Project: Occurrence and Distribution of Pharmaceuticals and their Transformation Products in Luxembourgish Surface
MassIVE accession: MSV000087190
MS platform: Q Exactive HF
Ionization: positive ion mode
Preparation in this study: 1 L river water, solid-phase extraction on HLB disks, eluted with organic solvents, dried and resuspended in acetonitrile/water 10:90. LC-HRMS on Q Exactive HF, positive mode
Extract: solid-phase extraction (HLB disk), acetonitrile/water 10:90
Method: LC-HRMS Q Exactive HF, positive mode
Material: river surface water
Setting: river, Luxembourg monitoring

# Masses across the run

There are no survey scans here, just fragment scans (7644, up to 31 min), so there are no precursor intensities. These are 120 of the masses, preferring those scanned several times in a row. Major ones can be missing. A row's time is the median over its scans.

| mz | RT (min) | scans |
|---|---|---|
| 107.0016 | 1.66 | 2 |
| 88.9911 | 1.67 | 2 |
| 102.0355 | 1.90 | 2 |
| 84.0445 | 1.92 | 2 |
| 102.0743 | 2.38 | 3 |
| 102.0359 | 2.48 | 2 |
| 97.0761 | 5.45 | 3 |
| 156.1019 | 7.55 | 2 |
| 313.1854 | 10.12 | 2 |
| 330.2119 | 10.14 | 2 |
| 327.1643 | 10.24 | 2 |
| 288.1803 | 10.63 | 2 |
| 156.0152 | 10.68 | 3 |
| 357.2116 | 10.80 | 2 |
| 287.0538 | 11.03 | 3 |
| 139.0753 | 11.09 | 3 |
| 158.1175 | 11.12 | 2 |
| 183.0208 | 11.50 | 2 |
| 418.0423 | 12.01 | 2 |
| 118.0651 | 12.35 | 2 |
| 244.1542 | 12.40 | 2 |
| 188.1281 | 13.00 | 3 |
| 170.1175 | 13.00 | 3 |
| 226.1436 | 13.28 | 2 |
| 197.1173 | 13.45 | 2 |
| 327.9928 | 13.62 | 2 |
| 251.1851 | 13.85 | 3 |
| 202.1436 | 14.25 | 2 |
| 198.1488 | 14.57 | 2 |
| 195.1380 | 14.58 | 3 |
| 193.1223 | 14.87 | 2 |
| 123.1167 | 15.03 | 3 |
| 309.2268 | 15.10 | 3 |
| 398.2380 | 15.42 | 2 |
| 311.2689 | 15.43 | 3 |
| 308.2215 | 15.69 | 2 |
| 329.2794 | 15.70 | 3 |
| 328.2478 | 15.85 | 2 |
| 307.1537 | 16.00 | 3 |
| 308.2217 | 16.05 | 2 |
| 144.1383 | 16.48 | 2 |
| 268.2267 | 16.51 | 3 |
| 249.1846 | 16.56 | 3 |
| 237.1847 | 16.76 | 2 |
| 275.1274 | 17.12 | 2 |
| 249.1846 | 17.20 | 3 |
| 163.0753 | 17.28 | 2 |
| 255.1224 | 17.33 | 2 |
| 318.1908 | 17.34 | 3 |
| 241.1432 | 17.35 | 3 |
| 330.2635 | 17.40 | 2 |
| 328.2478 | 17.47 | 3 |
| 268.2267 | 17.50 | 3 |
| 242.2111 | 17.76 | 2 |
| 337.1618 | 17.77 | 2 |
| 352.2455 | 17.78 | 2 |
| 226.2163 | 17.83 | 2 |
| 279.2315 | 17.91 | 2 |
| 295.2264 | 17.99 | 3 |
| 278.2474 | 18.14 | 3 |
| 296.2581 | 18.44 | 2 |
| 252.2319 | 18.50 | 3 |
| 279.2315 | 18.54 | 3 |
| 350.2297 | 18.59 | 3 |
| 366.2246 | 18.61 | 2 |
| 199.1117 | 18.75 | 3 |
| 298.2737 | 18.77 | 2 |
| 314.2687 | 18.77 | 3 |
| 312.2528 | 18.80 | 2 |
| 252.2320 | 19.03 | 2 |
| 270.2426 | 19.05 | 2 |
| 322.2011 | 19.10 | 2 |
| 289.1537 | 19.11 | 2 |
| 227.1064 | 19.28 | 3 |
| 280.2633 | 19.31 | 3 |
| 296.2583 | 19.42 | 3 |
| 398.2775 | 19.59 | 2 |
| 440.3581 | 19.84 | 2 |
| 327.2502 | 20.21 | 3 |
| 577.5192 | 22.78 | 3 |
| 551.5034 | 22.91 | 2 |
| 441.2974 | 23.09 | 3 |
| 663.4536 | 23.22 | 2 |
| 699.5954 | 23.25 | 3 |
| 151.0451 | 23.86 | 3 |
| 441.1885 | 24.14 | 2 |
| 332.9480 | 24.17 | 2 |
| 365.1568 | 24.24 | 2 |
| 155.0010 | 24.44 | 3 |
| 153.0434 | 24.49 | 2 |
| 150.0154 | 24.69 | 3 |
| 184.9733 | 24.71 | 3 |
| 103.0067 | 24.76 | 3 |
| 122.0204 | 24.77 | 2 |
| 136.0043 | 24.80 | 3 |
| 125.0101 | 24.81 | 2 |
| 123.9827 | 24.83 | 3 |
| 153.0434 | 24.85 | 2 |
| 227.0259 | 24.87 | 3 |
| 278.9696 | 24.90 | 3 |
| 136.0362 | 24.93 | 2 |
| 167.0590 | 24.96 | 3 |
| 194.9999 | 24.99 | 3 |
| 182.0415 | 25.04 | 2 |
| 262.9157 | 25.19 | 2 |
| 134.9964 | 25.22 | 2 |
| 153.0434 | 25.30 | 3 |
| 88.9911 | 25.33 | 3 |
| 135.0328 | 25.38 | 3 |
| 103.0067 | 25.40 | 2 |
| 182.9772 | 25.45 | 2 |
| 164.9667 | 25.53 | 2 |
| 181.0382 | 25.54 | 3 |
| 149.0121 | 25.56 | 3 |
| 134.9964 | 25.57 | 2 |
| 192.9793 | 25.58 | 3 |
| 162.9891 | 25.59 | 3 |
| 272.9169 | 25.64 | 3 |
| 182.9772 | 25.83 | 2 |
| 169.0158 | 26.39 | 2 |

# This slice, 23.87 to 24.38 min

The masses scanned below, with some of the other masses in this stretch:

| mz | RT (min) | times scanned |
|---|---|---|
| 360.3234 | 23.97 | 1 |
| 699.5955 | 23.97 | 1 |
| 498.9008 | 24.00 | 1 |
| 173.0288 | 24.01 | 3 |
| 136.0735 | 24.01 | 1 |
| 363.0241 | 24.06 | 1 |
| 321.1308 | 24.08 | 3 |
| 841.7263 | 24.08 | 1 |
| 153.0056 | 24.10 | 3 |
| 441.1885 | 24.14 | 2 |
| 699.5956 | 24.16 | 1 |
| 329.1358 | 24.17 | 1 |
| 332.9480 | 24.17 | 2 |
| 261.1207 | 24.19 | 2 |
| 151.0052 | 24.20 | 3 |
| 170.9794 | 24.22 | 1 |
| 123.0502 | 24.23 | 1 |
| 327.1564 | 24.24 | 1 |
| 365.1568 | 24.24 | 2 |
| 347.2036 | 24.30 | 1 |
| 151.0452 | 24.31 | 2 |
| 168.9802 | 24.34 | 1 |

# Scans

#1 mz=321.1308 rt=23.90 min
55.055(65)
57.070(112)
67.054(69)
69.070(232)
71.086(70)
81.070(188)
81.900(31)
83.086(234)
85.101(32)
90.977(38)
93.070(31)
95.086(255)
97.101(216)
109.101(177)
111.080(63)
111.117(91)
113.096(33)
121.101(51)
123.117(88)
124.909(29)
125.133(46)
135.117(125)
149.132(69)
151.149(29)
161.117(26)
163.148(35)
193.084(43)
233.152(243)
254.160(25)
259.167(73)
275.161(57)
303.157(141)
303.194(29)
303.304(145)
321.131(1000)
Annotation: Fragments with one fitting formula: 163.148 C12H19+, 161.117 C8H17O3+, 151.149 C11H19+, 149.132 C11H17+, 135.117 C10H15+, 125.133 C9H17+, 123.117 C9H15+, 121.101 C9H13+, 113.096 C7H13O+, 111.117 C8H15+, 111.080 C7H11O+, 109.101 C8H13+, 97.101 C7H13+, 95.086 C7H11+, 93.070 C7H9+, 85.101 C6H13+, 83.086 C6H11+, 81.070 C6H9+, 71.086 C5H11+, 69.070 C5H9+, 67.054 C5H7+, 57.070 C4H9+, 55.055 C4H7+. Candidate ion formulas, none certain: C15H22NaO6+ 0.10. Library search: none.

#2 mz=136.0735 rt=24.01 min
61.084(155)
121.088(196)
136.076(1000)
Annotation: Tentative composition C6H11NNaO+. A better scan would help confirm this.

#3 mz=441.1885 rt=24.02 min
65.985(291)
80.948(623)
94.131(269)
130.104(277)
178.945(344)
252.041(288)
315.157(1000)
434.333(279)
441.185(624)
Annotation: Ion formula C23H30NaO7+; adduct and structure open. A better scan would help confirm this.

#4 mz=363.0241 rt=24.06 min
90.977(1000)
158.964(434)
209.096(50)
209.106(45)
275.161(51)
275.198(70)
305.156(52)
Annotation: Reads as inorganic or metal-containing ion. Estimated probability 0.80.

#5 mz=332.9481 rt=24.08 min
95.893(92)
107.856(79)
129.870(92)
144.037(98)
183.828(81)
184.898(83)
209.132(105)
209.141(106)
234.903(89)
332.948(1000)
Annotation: Reads as inorganic or metal-containing ion. Estimated probability 0.65.

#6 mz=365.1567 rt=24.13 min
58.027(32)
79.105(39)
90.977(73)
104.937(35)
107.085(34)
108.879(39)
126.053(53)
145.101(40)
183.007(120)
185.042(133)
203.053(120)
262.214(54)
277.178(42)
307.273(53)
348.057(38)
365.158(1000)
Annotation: C17H26NaO7+; most likely C17H26O7 as [M+Na]+. No structure assigned.

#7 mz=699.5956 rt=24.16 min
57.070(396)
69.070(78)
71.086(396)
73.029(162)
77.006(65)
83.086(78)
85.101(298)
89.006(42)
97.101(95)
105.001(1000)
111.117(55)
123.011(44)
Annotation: Tentative composition C42H83O5S+. Estimated probability 0.72.
Peaks: 57.070 = C4H9+ | 69.070 = C5H9+ | 71.086 = C5H11+ | 73.029 = C3H5O2+ | 77.006 = C2H5OS+ | 83.086 = C6H11+ | 85.101 = C6H13+ | 89.006 = C3H5OS+ | 97.101 = C7H13+ | 105.001 = C3H5O2S+ | 111.117 = C8H15+ | 123.011 = C3H7O3S+

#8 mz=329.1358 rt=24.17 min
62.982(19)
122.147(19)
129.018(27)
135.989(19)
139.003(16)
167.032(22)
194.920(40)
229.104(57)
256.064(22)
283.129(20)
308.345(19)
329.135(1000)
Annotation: Tentative composition C17H22NaO5+.

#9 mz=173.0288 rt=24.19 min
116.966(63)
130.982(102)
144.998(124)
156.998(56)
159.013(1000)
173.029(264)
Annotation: Reads as magnesium adduct ion (MgC4H6N4ONa+). A better scan would help confirm this. Estimated probability 0.82.

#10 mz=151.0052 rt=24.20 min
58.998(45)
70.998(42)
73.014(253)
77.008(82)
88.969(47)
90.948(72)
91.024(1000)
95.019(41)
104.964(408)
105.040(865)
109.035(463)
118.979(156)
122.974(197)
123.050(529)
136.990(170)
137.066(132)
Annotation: Reads as iron adduct ion (FeC3H11O3+). A better scan would help confirm this. Estimated probability 0.95.

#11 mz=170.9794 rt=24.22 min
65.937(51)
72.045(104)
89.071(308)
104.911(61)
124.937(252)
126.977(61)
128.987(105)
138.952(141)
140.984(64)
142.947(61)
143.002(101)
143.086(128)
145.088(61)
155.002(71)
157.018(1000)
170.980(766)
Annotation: Mass differences fit CH4O to 138.952, C2H6O to 124.937. No confident formula. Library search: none.

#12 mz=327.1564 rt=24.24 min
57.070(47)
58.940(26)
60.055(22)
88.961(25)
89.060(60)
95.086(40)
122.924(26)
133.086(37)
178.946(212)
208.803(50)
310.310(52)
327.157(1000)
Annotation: Tentative composition C18H24NaO4+. A better scan would help confirm this.

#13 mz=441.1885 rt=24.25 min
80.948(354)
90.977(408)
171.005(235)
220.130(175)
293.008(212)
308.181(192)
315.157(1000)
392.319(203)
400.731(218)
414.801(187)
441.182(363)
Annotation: Ion formula C23H30NaO7+; adduct and structure open. A better scan would help confirm this.

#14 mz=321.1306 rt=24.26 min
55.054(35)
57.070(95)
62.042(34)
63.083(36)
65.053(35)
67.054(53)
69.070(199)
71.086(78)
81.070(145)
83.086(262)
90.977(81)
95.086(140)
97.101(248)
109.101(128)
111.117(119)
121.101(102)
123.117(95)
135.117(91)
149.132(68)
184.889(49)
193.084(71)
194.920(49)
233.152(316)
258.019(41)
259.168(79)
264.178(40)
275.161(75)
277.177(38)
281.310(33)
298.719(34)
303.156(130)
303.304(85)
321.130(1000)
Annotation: Fragments with one fitting formula: 149.132 C11H17+, 135.117 C10H15+, 123.117 C9H15+, 121.101 C9H13+, 111.117 C8H15+, 109.101 C8H13+, 97.101 C7H13+, 95.086 C7H11+, 83.086 C6H11+, 81.070 C6H9+, 71.086 C5H11+, 69.070 C5H9+, 67.054 C5H7+, 57.070 C4H9+, 55.054 C4H7+. Candidate ion formulas, none certain: C15H22NaO6+ 0.14. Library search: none.

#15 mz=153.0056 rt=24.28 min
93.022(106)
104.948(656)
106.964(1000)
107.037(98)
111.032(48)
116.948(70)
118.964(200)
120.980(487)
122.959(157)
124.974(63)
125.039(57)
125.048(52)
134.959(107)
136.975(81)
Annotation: Reads as inorganic or metal-containing ion. Estimated probability 0.80.

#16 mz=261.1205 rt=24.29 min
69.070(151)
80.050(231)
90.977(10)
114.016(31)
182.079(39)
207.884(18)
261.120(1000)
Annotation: C12H16F3N2O+; most likely C12H16F3N2O as [M]+. No structure assigned. Estimated probability 0.81.
Possible structures for C12H16F3N2O [M]+ (probability): O=C(NCCCCC[n+]1ccccc1)C(F)(F)F (in silico) 21% | something else 79%
Peaks: 69.070 = C5H9+ (loss of C7H7F3N2O) | 80.050 = C5H6N+ (loss of C7H10F3NO) | 114.016 = C2H3F3NO+ (loss of C10H13N) | 182.079 = C7H11F3NO+ (loss of C5H5N) | 261.120 = C12H16F3N2O+ precursor

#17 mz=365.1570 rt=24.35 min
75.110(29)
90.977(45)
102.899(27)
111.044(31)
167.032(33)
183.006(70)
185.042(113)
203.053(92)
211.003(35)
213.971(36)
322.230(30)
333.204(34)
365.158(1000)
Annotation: Tentative composition C17H26NaO7+. Estimated probability 0.77.
Peaks: 111.044 = C6H7O2+ | 167.032 = C6H8NaO4+ (loss of C11H18O3) | 185.042 = C6H10NaO5+ (loss of C11H16O2) | 203.053 = C6H12NaO6+ (loss of C11H14O) | 365.158 = C17H26NaO7+ precursor

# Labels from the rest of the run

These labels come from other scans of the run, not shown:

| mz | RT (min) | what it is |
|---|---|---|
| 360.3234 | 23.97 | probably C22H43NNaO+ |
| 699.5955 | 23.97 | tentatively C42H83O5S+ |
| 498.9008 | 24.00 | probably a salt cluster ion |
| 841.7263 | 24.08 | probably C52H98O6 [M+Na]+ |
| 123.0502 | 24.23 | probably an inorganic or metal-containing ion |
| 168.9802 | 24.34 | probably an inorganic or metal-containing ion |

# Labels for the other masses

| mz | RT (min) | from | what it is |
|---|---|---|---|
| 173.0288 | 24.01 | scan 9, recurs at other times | probably a magnesium adduct ion (perhaps background, or a peak's tail) |
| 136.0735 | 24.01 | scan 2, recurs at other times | tentatively C6H11NNaO+ (perhaps background, or a peak's tail) |
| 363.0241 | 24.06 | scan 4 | probably an inorganic or metal-containing ion |
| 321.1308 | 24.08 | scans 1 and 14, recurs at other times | unassigned (perhaps background, or a peak's tail) |
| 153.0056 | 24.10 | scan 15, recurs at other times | probably an inorganic or metal-containing ion (perhaps background, or a peak's tail) |
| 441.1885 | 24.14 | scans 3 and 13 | probably C23H30NaO7+ |
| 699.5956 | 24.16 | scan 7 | tentatively C42H83O5S+ |
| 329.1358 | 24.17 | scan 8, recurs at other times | tentatively C17H22NaO5+ (perhaps background, or a peak's tail) |
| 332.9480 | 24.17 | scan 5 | probably an inorganic or metal-containing ion |
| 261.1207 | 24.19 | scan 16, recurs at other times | probably C12H16F3N2O [M]+ (perhaps background, or a peak's tail) |
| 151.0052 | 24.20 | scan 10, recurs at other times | probably an iron adduct ion (perhaps background, or a peak's tail) |
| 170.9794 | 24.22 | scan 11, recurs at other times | unassigned (perhaps background, or a peak's tail) |
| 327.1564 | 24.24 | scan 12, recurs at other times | tentatively C18H24NaO4+ (perhaps background, or a peak's tail) |
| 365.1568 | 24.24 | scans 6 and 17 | probably C17H26O7 [M+Na]+ |
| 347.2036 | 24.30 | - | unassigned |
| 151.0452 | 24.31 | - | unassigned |